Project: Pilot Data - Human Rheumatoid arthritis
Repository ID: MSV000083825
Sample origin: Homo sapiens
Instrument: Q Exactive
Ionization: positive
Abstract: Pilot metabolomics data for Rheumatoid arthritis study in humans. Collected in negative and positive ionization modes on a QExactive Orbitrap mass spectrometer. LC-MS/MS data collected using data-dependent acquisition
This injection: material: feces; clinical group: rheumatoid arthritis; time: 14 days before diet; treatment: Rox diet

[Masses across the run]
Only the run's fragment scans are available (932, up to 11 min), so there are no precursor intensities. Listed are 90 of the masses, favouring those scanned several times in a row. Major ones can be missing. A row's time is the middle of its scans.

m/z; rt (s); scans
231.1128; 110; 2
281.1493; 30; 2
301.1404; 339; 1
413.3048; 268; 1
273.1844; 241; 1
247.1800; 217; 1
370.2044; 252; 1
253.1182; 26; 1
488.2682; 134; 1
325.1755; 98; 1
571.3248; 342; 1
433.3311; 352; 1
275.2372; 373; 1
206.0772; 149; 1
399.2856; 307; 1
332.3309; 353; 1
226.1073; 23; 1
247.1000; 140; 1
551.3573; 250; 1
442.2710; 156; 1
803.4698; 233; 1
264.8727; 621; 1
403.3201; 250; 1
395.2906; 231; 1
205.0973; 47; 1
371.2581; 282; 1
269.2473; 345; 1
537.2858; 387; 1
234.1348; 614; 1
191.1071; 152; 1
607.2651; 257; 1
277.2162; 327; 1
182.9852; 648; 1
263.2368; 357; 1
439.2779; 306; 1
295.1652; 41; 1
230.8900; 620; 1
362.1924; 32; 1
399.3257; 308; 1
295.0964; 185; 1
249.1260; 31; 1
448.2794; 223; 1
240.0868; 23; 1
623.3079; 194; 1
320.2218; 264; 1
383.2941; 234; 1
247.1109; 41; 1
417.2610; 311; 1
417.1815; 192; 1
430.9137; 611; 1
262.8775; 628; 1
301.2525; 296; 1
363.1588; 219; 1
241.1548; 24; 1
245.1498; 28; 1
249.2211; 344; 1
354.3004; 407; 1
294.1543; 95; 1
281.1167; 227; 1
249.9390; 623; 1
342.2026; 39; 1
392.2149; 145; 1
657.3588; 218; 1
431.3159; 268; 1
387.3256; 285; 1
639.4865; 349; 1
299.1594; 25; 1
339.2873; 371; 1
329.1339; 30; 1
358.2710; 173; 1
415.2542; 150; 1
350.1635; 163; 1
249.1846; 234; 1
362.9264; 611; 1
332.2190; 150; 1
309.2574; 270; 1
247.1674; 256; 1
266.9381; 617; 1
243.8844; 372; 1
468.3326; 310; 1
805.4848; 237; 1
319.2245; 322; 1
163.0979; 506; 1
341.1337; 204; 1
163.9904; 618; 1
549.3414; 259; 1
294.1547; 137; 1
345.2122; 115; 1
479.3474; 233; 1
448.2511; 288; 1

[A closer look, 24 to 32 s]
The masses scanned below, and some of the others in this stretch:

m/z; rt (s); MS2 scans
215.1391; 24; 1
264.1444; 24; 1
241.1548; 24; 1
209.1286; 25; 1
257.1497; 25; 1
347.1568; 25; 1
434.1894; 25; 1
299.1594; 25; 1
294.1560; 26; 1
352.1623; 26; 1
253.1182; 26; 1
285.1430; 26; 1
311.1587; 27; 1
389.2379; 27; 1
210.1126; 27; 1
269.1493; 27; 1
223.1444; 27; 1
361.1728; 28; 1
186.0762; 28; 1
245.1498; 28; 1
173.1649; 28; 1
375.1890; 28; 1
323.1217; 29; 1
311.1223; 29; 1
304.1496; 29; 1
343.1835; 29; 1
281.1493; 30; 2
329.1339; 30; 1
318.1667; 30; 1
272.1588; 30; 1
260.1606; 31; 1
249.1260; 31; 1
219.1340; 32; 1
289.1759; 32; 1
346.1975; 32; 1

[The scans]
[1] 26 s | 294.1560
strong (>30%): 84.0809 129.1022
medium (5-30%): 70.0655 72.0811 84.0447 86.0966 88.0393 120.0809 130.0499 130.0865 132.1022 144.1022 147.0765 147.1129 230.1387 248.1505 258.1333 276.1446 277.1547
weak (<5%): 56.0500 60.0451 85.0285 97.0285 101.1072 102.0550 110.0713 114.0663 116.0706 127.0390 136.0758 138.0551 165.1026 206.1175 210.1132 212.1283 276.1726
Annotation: Ion formula probably C12H24NO7+. A better scan would help confirm this. (p = 0.74).
Assigned peaks: 70.0655 = C4H8N+ | 72.0811 = C4H10N+ | 84.0447 = C4H6NO+ | 84.0809 = C5H10N+ | 86.0966 = C5H12N+ | 88.0393 = C3H6NO2+ | 116.0706 = C5H10NO2+ | 120.0809 = C8H10N+ | 130.0499 = C5H8NO3+ | 130.0865 = C6H12NO2+ | 132.1022 = C6H14NO2+ | 144.1022 = C7H14NO2+ | 210.1132 = C11H16NO3+ | 230.1387 = C11H20NO4+ (CH2O2 + H2O lost) | 258.1333 = C12H20NO5+ (2 H2O lost) | 276.1446 = C12H22NO6+ (H2O lost)

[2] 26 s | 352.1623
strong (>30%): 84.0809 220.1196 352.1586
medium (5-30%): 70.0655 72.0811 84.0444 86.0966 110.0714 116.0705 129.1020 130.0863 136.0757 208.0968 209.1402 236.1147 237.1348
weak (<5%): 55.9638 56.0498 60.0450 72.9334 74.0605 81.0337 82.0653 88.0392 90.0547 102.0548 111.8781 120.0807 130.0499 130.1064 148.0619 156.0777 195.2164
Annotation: Losses from the precursor: C5H8O4 to 220.1196. Small ions: 136.0757 C8H10NO+, 130.0863 C6H12NO2+, 116.0705 C5H10NO2+, 110.0714 C5H8N3+, 86.0966 C5H12N+, 84.0809 C5H10N+, 84.0444 C4H6NO+, 72.0811 C4H10N+, 70.0655 C4H8N+. Possible markers: 110.0714 (histidine immonium), 84.0809 (lysine or pipecolate immonium), 70.0655 (proline immonium).

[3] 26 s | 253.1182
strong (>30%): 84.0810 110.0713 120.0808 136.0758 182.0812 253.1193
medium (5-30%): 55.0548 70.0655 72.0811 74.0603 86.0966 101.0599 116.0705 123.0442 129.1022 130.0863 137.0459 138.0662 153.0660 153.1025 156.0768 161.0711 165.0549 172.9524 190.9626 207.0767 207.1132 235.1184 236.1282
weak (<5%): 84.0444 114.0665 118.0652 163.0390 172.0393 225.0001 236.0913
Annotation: Ion C12H17N2O4+, likely [M+H]+ of C12H16N2O4; structure open. (p = 0.93).
Assigned peaks: 55.0548 = C4H7+ | 70.0655 = C4H8N+ | 72.0811 = C4H10N+ | 74.0603 = C3H8NO+ | 84.0444 = C4H6NO+ | 84.0810 = C5H10N+ | 86.0966 = C5H12N+ | 101.0599 = C5H9O2+ | 116.0705 = C5H10NO2+ | 118.0652 = C8H8N+ | 120.0808 = C8H10N+ | 123.0442 = C7H7O2+ | 129.1022 = C6H13N2O+ | 130.0863 = C6H12NO2+ | 136.0758 = C8H10NO+ | 153.0660 = C7H9N2O2+ | 153.1025 = C8H13N2O+ | 161.0711 = C9H9N2O+ (C3H8O3 lost) | 163.0390 = C9H7O3+ (C3H10N2O lost) | 165.0549 = C9H9O3+ (C3H8N2O lost) | 172.0393 = C10H6NO2+ | 182.0812 = C9H12NO3+ (C3H5NO lost) | 207.0767 = C10H11N2O3+ (C2H6O lost) | 207.1132 = C11H15N2O2+ (CH2O2 lost) | 236.0913 = C12H14NO4+ (NH3 lost) | 253.1193 = precursor
Candidates for C12H16N2O4 [M+H]+, with the chance of each: CC(N)C(=O)NC(Cc1ccc(O)cc1)C(=O)O, p=0.18 | other, p=0.82

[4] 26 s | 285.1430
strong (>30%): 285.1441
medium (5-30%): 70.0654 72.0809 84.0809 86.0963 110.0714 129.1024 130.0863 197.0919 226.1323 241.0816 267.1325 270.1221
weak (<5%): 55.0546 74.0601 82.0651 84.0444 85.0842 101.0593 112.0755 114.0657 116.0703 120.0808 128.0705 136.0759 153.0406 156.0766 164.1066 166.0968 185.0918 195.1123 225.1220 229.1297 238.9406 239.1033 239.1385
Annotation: Ion C13H21N2O5+, likely [M+H]+ of C13H20N2O5; structure open. (p = 0.76).
Assigned peaks: 55.0546 = C4H7+ | 70.0654 = C4H8N+ | 72.0809 = C4H10N+ | 74.0601 = C3H8NO+ | 82.0651 = C5H8N+ | 84.0444 = C4H6NO+ | 84.0809 = C5H10N+ | 86.0963 = C5H12N+ | 101.0593 = C5H9O2+ | 116.0703 = C5H10NO2+ | 120.0808 = C8H10N+ | 128.0705 = C6H10NO2+ | 129.1024 = C6H13N2O+ | 130.0863 = C6H12NO2+ | 136.0759 = C8H10NO+ | 164.1066 = C10H14NO+ | 185.0918 = C8H13N2O3+ | 195.1123 = C10H15N2O2+ (C3H6O3 lost) | 197.0919 = C9H13N2O3+ (C4H8O2 lost) | 239.1033 = C11H15N2O4+ (C2H6O lost) | 239.1385 = C12H19N2O3+ (CH2O2 lost) | 241.0816 = C10H13N2O5+ (C3H8 lost) | 270.1221 = C12H18N2O5+• | 285.1441 = precursor

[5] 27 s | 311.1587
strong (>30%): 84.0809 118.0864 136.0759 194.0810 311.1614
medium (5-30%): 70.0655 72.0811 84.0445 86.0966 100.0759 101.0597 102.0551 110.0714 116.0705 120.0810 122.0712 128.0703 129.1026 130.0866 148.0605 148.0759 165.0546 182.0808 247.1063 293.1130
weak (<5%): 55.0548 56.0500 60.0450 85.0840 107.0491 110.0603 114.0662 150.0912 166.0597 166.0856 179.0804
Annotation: Ion formula probably C15H23N2O5+. (p = 0.72).
Assigned peaks: 55.0548 = C4H7+ | 56.0500 = C3H6N+ | 60.0450 = C2H6NO+ | 70.0655 = C4H8N+ | 72.0811 = C4H10N+ | 84.0445 = C4H6NO+ | 84.0809 = C5H10N+ | 86.0966 = C5H12N+ | 100.0759 = C5H10NO+ | 101.0597 = C5H9O2+ | 102.0551 = C4H8NO2+ | 107.0491 = C7H7O+ | 110.0603 = C6H8NO+ | 116.0705 = C5H10NO2+ | 118.0864 = C5H12NO2+ | 120.0810 = C8H10N+ | 128.0703 = C6H10NO2+ | 129.1026 = C6H13N2O+ | 130.0866 = C6H12NO2+ | 136.0759 = C8H10NO+ | 148.0605 = C5H10NO4+ | 148.0759 = C9H10NO+ | 150.0912 = C9H12NO+ | 165.0546 = C9H9O3+ | 166.0856 = C9H12NO2+ | 182.0808 = C9H12NO3+ | 194.0810 = C10H12NO3+ | 311.1614 = precursor

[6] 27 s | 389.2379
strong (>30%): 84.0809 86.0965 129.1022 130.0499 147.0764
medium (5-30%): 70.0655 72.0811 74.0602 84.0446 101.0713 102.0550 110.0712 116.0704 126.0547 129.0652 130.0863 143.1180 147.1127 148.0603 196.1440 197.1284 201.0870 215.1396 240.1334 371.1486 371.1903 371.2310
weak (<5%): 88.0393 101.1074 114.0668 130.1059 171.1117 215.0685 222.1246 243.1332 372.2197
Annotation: Tentatively Lys-Glu-Ile, CCC(C)C(NC(=O)C(CCC(=O)O)NC(=O)C(N)CCCCN)C(=O)O or a related isomer (C17H32N4O6, [M+H]+). (p = 0.52). Likely class: Polypeptides.
Assigned peaks: 70.0655 = C4H8N+ | 72.0811 = C4H10N+ | 74.0602 = C3H8NO+ | 84.0446 = C4H6NO+ | 84.0809 = C5H10N+ | 86.0965 = C5H12N+ | 88.0393 = C3H6NO2+ | 101.0713 = C4H9N2O+ | 101.1074 = C5H13N2+ | 102.0550 = C4H8NO2+ | 110.0712 = C5H8N3+ | 114.0668 = C4H8N3O+ | 116.0704 = C5H10NO2+ | 126.0547 = C6H8NO2+ | 129.0652 = C5H9N2O2+ | 129.1022 = C6H13N2O+ | 130.0499 = C5H8NO3+ | 130.0863 = C6H12NO2+ | 143.1180 = C7H15N2O+ | 147.0764 = C5H11N2O3+ | 147.1127 = C6H15N2O2+ | 148.0603 = C5H10NO4+ | 196.1440 = C10H18N3O+ | 197.1284 = C10H17N2O2+ | 201.0870 = C8H13N2O4+ | 215.1396 = C10H19N2O3+ | 240.1334 = C11H18N3O3+ | 243.1332 = C11H19N2O4+

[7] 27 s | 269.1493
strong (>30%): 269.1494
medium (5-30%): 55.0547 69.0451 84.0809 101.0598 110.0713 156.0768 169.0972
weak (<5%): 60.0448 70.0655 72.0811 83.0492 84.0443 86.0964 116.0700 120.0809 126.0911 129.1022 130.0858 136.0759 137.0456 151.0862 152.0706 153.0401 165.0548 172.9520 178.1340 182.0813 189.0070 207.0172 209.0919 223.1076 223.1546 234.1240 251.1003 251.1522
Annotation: Ion formula probably C13H21N2O4+. Another ion of the same compound would help confirm this. (p = 0.86).
Assigned peaks: 55.0547 = C4H7+ | 60.0448 = C2H6NO+ | 69.0451 = C3H5N2+ | 70.0655 = C4H8N+ | 72.0811 = C4H10N+ | 83.0492 = C5H7O+ | 84.0443 = C4H6NO+ | 84.0809 = C5H10N+ | 86.0964 = C5H12N+ | 101.0598 = C5H9O2+ | 116.0700 = C5H10NO2+ | 120.0809 = C8H10N+ | 126.0911 = C7H12NO+ | 129.1022 = C6H13N2O+ | 130.0858 = C6H12NO2+ | 136.0759 = C8H10NO+ | 151.0862 = C8H11N2O+ | 152.0706 = C8H10NO2+ | 165.0548 = C9H9O3+ | 169.0972 = C8H13N2O2+ | 182.0813 = C9H12NO3+ (C4H9NO lost) | 209.0919 = C10H13N2O3+ (C3H8O lost) | 223.1076 = C11H15N2O3+ (C2H6O lost) | 269.1494 = precursor

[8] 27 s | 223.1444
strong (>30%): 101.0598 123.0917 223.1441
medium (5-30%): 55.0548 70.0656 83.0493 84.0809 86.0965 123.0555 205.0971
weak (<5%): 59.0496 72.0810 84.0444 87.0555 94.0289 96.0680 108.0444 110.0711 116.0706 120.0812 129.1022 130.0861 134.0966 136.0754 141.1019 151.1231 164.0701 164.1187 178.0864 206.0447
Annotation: Ion formula probably C12H19N2O2+. A better scan would help confirm this. (p = 0.78).
Assigned peaks: 55.0548 = C4H7+ | 59.0496 = C3H7O+ | 70.0656 = C4H8N+ | 72.0810 = C4H10N+ | 83.0493 = C5H7O+ | 84.0809 = C5H10N+ | 86.0965 = C5H12N+ | 101.0598 = C5H9O2+ | 123.0555 = C6H7N2O+ | 123.0917 = C7H11N2+ | 129.1022 = C6H13N2O+ (C6H6O lost) | 130.0861 = C6H12NO2+ (C6H7N lost) | 134.0966 = C9H12N+ (C3H7NO2 lost) | 223.1441 = precursor

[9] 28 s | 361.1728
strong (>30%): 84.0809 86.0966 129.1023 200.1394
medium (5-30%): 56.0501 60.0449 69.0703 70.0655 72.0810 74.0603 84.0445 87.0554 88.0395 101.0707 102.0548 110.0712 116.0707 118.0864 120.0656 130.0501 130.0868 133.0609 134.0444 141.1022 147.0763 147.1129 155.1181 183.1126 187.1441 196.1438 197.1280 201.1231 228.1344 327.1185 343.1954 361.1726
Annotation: Ion C14H25N4O7+, likely [M+H]+ of C14H24N4O7; structure open. (p = 0.92).
Assigned peaks: 56.0501 = C3H6N+ | 60.0449 = C2H6NO+ | 69.0703 = C5H9+ | 70.0655 = C4H8N+ | 72.0810 = C4H10N+ | 74.0603 = C3H8NO+ | 84.0445 = C4H6NO+ | 84.0809 = C5H10N+ | 86.0966 = C5H12N+ | 87.0554 = C3H7N2O+ | 88.0395 = C3H6NO2+ | 101.0707 = C4H9N2O+ | 102.0548 = C4H8NO2+ | 110.0712 = C5H8N3+ | 116.0707 = C5H10NO2+ | 118.0864 = C5H12NO2+ | 120.0656 = C4H10NO3+ | 129.1023 = C6H13N2O+ | 130.0501 = C5H8NO3+ | 130.0868 = C6H12NO2+ | 133.0609 = C4H9N2O3+ | 134.0444 = C4H8NO4+ | 141.1022 = C7H13N2O+ | 147.0763 = C5H11N2O3+ | 147.1129 = C6H15N2O2+ | 155.1181 = C8H15N2O+ | 183.1126 = C9H15N2O2+ | 187.1441 = C9H19N2O2+ | 196.1438 = C10H18N3O+ | 197.1280 = C10H17N2O2+ | 200.1394 = C9H18N3O2+ | 201.1231 = C9H17N2O3+ | 228.1344 = C10H18N3O3+ | 361.1726 = precursor

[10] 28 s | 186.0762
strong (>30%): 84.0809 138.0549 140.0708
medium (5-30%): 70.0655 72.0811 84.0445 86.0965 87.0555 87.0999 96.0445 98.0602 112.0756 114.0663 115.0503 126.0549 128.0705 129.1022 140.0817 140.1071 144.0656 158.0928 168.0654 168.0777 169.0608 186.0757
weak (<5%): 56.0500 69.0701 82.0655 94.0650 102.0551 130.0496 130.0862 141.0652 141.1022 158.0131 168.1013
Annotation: Composition C8H12NO4+; not identified further. (p = 1.00).
Assigned peaks: 56.0500 = C3H6N+ | 70.0655 = C4H8N+ | 72.0811 = C4H10N+ | 84.0445 = C4H6NO+ | 84.0809 = C5H10N+ | 86.0965 = C5H12N+ (C3O4 lost) | 96.0445 = C5H6NO+ (C3H6O3 lost) | 98.0602 = C5H8NO+ (C3H4O3 lost) | 112.0756 = C6H10NO+ (C2H2O3 lost) | 126.0549 = C6H8NO2+ (C2H4O2 lost) | 128.0705 = C6H10NO2+ (C2H2O2 lost) | 130.0496 = C5H8NO3+ (C3H4O lost) | 138.0549 = C7H8NO2+ (CH4O2 lost) | 140.0708 = C7H10NO2+ (CH2O2 lost) | 144.0656 = C6H10NO3+ (C2H2O lost) | 168.0654 = C8H10NO3+ (H2O lost) | 186.0757 = precursor

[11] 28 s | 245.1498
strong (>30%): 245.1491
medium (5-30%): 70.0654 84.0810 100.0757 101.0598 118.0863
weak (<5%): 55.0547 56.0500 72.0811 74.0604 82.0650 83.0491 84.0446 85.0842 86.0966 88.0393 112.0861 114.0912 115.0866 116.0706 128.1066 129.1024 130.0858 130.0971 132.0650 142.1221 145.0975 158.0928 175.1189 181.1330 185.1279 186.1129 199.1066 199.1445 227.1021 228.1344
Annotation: Composition C11H21N2O4+; not identified further. A better scan would help confirm this. (p = 0.94).
Assigned peaks: 55.0547 = C4H7+ | 70.0654 = C4H8N+ | 72.0811 = C4H10N+ | 82.0650 = C5H8N+ | 84.0446 = C4H6NO+ | 84.0810 = C5H10N+ | 86.0966 = C5H12N+ | 100.0757 = C5H10NO+ | 101.0598 = C5H9O2+ | 115.0866 = C5H11N2O+ | 116.0706 = C5H10NO2+ | 118.0863 = C5H12NO2+ | 128.1066 = C7H14NO+ | 129.1024 = C6H13N2O+ | 130.0858 = C6H12NO2+ | 145.0975 = C6H13N2O2+ | 181.1330 = C10H17N2O+ (CH2O2 + H2O lost) | 185.1279 = C9H17N2O2+ (C2H4O2 lost) | 186.1129 = C9H16NO3+ (C2H5NO lost) | 199.1445 = C10H19N2O2+ (CH2O2 lost) | 245.1491 = precursor

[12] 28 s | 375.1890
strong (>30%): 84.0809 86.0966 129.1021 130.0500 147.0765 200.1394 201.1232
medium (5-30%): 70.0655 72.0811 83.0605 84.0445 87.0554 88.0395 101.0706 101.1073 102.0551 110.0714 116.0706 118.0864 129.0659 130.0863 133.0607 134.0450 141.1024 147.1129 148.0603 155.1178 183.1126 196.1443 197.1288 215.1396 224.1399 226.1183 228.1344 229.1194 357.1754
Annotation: Tentatively Asp-Leu-Gln, CC(C)CC(NC(=O)C(N)CC(=O)O)C(=O)NC(CCC(N)=O)C(=O)O or a related isomer (C15H26N4O7, [M+H]+). (p = 0.51).
Assigned peaks: 70.0655 = C4H8N+ | 72.0811 = C4H10N+ | 83.0605 = C4H7N2+ | 84.0445 = C4H6NO+ | 84.0809 = C5H10N+ | 86.0966 = C5H12N+ | 87.0554 = C3H7N2O+ | 88.0395 = C3H6NO2+ | 101.0706 = C4H9N2O+ | 101.1073 = C5H13N2+ | 102.0551 = C4H8NO2+ | 110.0714 = C5H8N3+ | 116.0706 = C5H10NO2+ | 118.0864 = C5H12NO2+ | 129.0659 = C5H9N2O2+ | 129.1021 = C6H13N2O+ | 130.0500 = C5H8NO3+ | 130.0863 = C6H12NO2+ | 133.0607 = C4H9N2O3+ | 134.0450 = C4H8NO4+ | 141.1024 = C7H13N2O+ | 147.0765 = C5H11N2O3+ | 147.1129 = C6H15N2O2+ | 148.0603 = C5H10NO4+ | 155.1178 = C8H15N2O+ | 183.1126 = C9H15N2O2+ | 196.1443 = C10H18N3O+ | 197.1288 = C10H17N2O2+ | 200.1394 = C9H18N3O2+ | 201.1232 = C9H17N2O3+ | 215.1396 = C10H19N2O3+ | 224.1399 = C11H18N3O2+ | 226.1183 = C10H16N3O3+ | 228.1344 = C10H18N3O3+ | 229.1194 = C10H17N2O4+

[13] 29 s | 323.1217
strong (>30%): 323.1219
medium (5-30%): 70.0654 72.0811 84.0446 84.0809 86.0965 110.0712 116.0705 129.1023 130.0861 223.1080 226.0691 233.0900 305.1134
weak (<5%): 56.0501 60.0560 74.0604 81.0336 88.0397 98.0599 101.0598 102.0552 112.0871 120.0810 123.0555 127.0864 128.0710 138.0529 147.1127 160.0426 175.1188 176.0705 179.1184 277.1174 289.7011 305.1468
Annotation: Ion formula probably C13H20N2NaO6+. Another ion of the same compound would help confirm this. (p = 0.82).
Assigned peaks: 56.0501 = C3H6N+ | 70.0654 = C4H8N+ | 72.0811 = C4H10N+ | 74.0604 = C3H8NO+ | 81.0336 = C5H5O+ | 84.0446 = C4H6NO+ | 84.0809 = C5H10N+ | 86.0965 = C5H12N+ | 88.0397 = C3H6NO2+ | 98.0599 = C5H8NO+ | 101.0598 = C5H9O2+ | 102.0552 = C4H8NO2+ | 116.0705 = C5H10NO2+ | 120.0810 = C8H10N+ | 123.0555 = C6H7N2O+ | 127.0864 = C6H11N2O+ | 128.0710 = C6H10NO2+ | 129.1023 = C6H13N2O+ | 130.0861 = C6H12NO2+ | 138.0529 = C5H9NNaO2+ | 147.1127 = C6H15N2O2+ | 176.0705 = C10H10NO2+ | 179.1184 = C10H15N2O+ | 223.1080 = C11H15N2O3+ | 226.0691 = C8H13NNaO5+ (C5H7NO lost) | 233.0900 = C10H14N2NaO3+ (C3H6O3 lost) | 323.1219 = precursor

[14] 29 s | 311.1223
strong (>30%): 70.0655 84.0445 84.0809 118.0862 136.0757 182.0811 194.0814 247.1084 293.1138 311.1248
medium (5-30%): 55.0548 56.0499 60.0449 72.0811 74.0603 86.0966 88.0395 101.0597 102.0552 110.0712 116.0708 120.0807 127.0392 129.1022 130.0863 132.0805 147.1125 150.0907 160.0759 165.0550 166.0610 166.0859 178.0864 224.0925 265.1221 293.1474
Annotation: Ion C14H19N2O6+, likely [M+H]+ of C14H18N2O6; structure open. (p = 0.76).
Assigned peaks: 55.0548 = C4H7+ | 56.0499 = C3H6N+ | 60.0449 = C2H6NO+ | 70.0655 = C4H8N+ | 72.0811 = C4H10N+ | 74.0603 = C3H8NO+ | 84.0445 = C4H6NO+ | 84.0809 = C5H10N+ | 86.0966 = C5H12N+ | 88.0395 = C3H6NO2+ | 101.0597 = C5H9O2+ | 102.0552 = C4H8NO2+ | 116.0708 = C5H10NO2+ | 118.0862 = C5H12NO2+ | 120.0807 = C8H10N+ | 127.0392 = C6H7O3+ | 129.1022 = C6H13N2O+ | 130.0863 = C6H12NO2+ | 132.0805 = C9H10N+ | 136.0757 = C8H10NO+ | 147.1125 = C6H15N2O2+ | 150.0907 = C9H12NO+ | 160.0759 = C10H10NO+ | 165.0550 = C9H9O3+ | 166.0859 = C9H12NO2+ | 178.0864 = C10H12NO2+ | 182.0811 = C9H12NO3+ | 194.0814 = C10H12NO3+ | 224.0925 = C11H14NO4+ (C3H5NO2 lost) | 247.1084 = C13H15N2O3+ (CH2O2 + H2O lost) | 293.1138 = C14H17N2O5+ (H2O lost) | 311.1248 = precursor
Candidates for C14H18N2O6 [M+H]+, with the chance of each: alpha-Glutamyl-Tyrosine, NC(CCC(=O)O)C(=O)NC(Cc1ccc(O)cc1)C(=O)O, p=0.10 | Glutamyltyrosine, NC(CCC(=O)NC(Cc1ccc(O)cc1)C(=O)O)C(=O)O, p=0.04 | other, p=0.86

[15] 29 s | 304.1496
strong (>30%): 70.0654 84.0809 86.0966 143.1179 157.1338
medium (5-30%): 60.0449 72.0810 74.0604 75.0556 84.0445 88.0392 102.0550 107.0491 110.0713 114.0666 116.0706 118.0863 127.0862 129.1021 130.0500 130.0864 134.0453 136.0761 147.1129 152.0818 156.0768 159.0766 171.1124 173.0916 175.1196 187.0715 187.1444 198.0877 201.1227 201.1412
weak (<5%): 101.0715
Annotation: Ion C12H22N3O6+, likely [M+H]+ of C12H21N3O6; structure open. (p = 0.94).
Assigned peaks: 60.0449 = C2H6NO+ | 70.0654 = C4H8N+ | 72.0810 = C4H10N+ | 74.0604 = C3H8NO+ | 75.0556 = C2H7N2O+ | 84.0445 = C4H6NO+ | 84.0809 = C5H10N+ | 86.0966 = C5H12N+ | 88.0392 = C3H6NO2+ | 101.0715 = C4H9N2O+ | 102.0550 = C4H8NO2+ | 107.0491 = C7H7O+ | 110.0713 = C5H8N3+ | 114.0666 = C4H8N3O+ | 116.0706 = C5H10NO2+ | 118.0863 = C5H12NO2+ | 127.0862 = C6H11N2O+ | 129.1021 = C6H13N2O+ | 130.0500 = C5H8NO3+ | 130.0864 = C6H12NO2+ | 134.0453 = C4H8NO4+ | 136.0761 = C8H10NO+ | 143.1179 = C7H15N2O+ | 147.1129 = C6H15N2O2+ | 152.0818 = C7H10N3O+ | 156.0768 = C6H10N3O2+ | 157.1338 = C8H17N2O+ | 159.0766 = C6H11N2O3+ | 171.1124 = C8H15N2O2+ | 173.0916 = C7H13N2O3+ | 187.0715 = C7H11N2O4+ | 187.1444 = C9H19N2O2+ | 198.0877 = C8H12N3O3+ | 201.1227 = C9H17N2O3+
Candidates for C12H21N3O6 [M+H]+, with the chance of each: Gly-Ile-Asp, CCC(C)C(NC(=O)CN)C(=O)NC(CC(=O)O)C(=O)O, p=0.10 | Gly-Leu-Asp, CC(C)CC(NC(=O)CN)C(=O)NC(CC(=O)O)C(=O)O, p=0.06 | other, p=0.84

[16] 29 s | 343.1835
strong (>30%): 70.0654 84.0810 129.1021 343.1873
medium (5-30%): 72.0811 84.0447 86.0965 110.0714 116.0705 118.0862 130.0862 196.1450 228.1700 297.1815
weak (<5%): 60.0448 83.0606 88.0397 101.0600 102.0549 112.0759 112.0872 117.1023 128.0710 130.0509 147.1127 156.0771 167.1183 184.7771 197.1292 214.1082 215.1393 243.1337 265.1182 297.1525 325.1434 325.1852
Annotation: Tentative formulas, best first: C20H27N2OS+, score 0.34. Small ions: 167.1183 C9H15N2O+, 147.1127 C6H15N2O2+, 130.0862 C6H12NO2+, 129.1021 C6H13N2O+, 128.0710 C6H10NO2+, 118.0862 C5H12NO2+, 117.1023 C5H13N2O+, 116.0705 C5H10NO2+, 112.0872 C5H10N3+, 112.0759 C6H10NO+, 110.0714 C5H8N3+, 102.0549 C4H8NO2+, 101.0600 C5H9O2+, 88.0397 C3H6NO2+, 86.0965 C5H12N+, 84.0810 C5H10N+, 84.0447 C4H6NO+, 83.0606 C4H7N2+, 72.0811 C4H10N+, 70.0654 C4H8N+, 60.0448 C2H6NO+. Possible markers: 110.0714 (histidine immonium), 86.0965 (leucine or isoleucine immonium), 84.0810 (lysine or pipecolate immonium).

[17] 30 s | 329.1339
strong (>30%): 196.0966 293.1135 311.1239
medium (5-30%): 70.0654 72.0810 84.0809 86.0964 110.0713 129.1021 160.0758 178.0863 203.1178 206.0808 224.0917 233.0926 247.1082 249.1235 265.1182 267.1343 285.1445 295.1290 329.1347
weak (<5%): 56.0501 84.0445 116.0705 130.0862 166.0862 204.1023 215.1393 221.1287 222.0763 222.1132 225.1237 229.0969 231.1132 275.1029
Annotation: Ion C14H21N2O7+, likely [M+H]+ of C14H20N2O7; structure open. (p = 0.95).
Assigned peaks: 70.0654 = C4H8N+ | 72.0810 = C4H10N+ | 84.0809 = C5H10N+ | 86.0964 = C5H12N+ | 116.0705 = C5H10NO2+ | 129.1021 = C6H13N2O+ | 160.0758 = C10H10NO+ | 178.0863 = C10H12NO2+ | 196.0966 = C10H14NO3+ | 203.1178 = C12H15N2O+ | 206.0808 = C11H12NO3+ | 215.1393 = C10H19N2O3+ | 222.0763 = C11H12NO4+ | 224.0917 = C11H14NO4+ | 231.1132 = C13H15N2O2+ | 233.0926 = C12H13N2O3+ | 247.1082 = C13H15N2O3+ | 249.1235 = C13H17N2O3+ (CH4O4 lost) | 265.1182 = C13H17N2O4+ (CH2O2 + H2O lost) | 267.1343 = C13H19N2O4+ (CH2O3 lost) | 275.1029 = C14H15N2O4+ (3 H2O lost) | 285.1445 = C13H21N2O5+ (CO2 lost) | 293.1135 = C14H17N2O5+ (2 H2O lost) | 311.1239 = C14H19N2O6+ (H2O lost) | 329.1347 = precursor

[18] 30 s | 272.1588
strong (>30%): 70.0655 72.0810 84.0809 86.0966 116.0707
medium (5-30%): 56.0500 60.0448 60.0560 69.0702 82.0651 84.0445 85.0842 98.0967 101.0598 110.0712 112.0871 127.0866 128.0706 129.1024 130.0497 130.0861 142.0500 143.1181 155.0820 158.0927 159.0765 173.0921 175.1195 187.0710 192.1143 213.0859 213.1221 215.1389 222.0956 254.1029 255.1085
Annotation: Small ions: 173.0921 C7H13N2O3+, 159.0765 C6H11N2O3+, 158.0927 C6H12N3O2+, 143.1181 C7H15N2O+, 142.0500 C6H8NO3+, 130.0861 C6H12NO2+, 130.0497 C5H8NO3+, 129.1024 C6H13N2O+, 128.0706 C6H10NO2+, 127.0866 C6H11N2O+, 116.0707 C5H10NO2+, 112.0871 C5H10N3+, 110.0712 C5H8N3+, 101.0598 C5H9O2+, 98.0967 C6H12N+, 86.0966 C5H12N+, 84.0809 C5H10N+, 84.0445 C4H6NO+, 82.0651 C5H8N+, 72.0810 C4H10N+, 70.0655 C4H8N+, 69.0702 C5H9+, 60.0448 C2H6NO+, 56.0500 C3H6N+. Possible markers: 86.0966 (leucine or isoleucine immonium), 84.0809 (lysine or pipecolate immonium), 84.0445 (glutamate or glutamine fragment).

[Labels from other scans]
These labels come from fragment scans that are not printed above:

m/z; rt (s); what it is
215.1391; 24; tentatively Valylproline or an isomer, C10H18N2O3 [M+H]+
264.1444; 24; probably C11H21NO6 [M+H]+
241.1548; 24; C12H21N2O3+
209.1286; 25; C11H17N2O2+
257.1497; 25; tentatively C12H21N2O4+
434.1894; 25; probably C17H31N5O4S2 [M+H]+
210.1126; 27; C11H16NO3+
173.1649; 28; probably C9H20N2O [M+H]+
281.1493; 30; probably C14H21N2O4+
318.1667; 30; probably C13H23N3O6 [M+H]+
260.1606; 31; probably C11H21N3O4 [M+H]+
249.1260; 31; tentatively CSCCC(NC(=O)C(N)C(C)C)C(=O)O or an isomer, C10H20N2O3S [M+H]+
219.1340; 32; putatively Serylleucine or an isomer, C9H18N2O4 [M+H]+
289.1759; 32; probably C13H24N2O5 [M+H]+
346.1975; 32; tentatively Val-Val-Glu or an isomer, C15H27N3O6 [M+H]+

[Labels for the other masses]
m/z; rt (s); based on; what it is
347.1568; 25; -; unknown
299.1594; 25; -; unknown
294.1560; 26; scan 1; tentatively C12H24NO7+
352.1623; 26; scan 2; unknown
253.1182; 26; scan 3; probably C12H16N2O4 [M+H]+
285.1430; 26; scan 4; probably C13H20N2O5 [M+H]+
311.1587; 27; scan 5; tentatively C15H23N2O5+
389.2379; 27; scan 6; tentatively Lys-Glu-Ile or an isomer, C17H32N4O6 [M+H]+
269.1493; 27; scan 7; tentatively C13H21N2O4+
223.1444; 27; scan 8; tentatively C12H19N2O2+
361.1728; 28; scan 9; probably C14H24N4O7 [M+H]+
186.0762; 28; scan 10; C8H12NO4+
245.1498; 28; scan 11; probably C11H21N2O4+
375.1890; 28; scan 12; tentatively Asp-Leu-Gln or an isomer, C15H26N4O7 [M+H]+
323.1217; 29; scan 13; tentatively C13H20N2NaO6+
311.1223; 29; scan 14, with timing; probably [M+H-H2O]+ of the molecule that gives 329.1339 (C14H20N2O7)
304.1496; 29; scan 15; probably C12H21N3O6 [M+H]+
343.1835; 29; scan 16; unknown
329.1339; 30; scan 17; probably C14H20N2O7 [M+H]+
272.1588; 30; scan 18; unknown

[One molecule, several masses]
- At 30 s, 2 masses probably come from one molecule, C14H20N2O7: 329.1339 [M+H]+ and 311.1223 [M+H-H2O]+.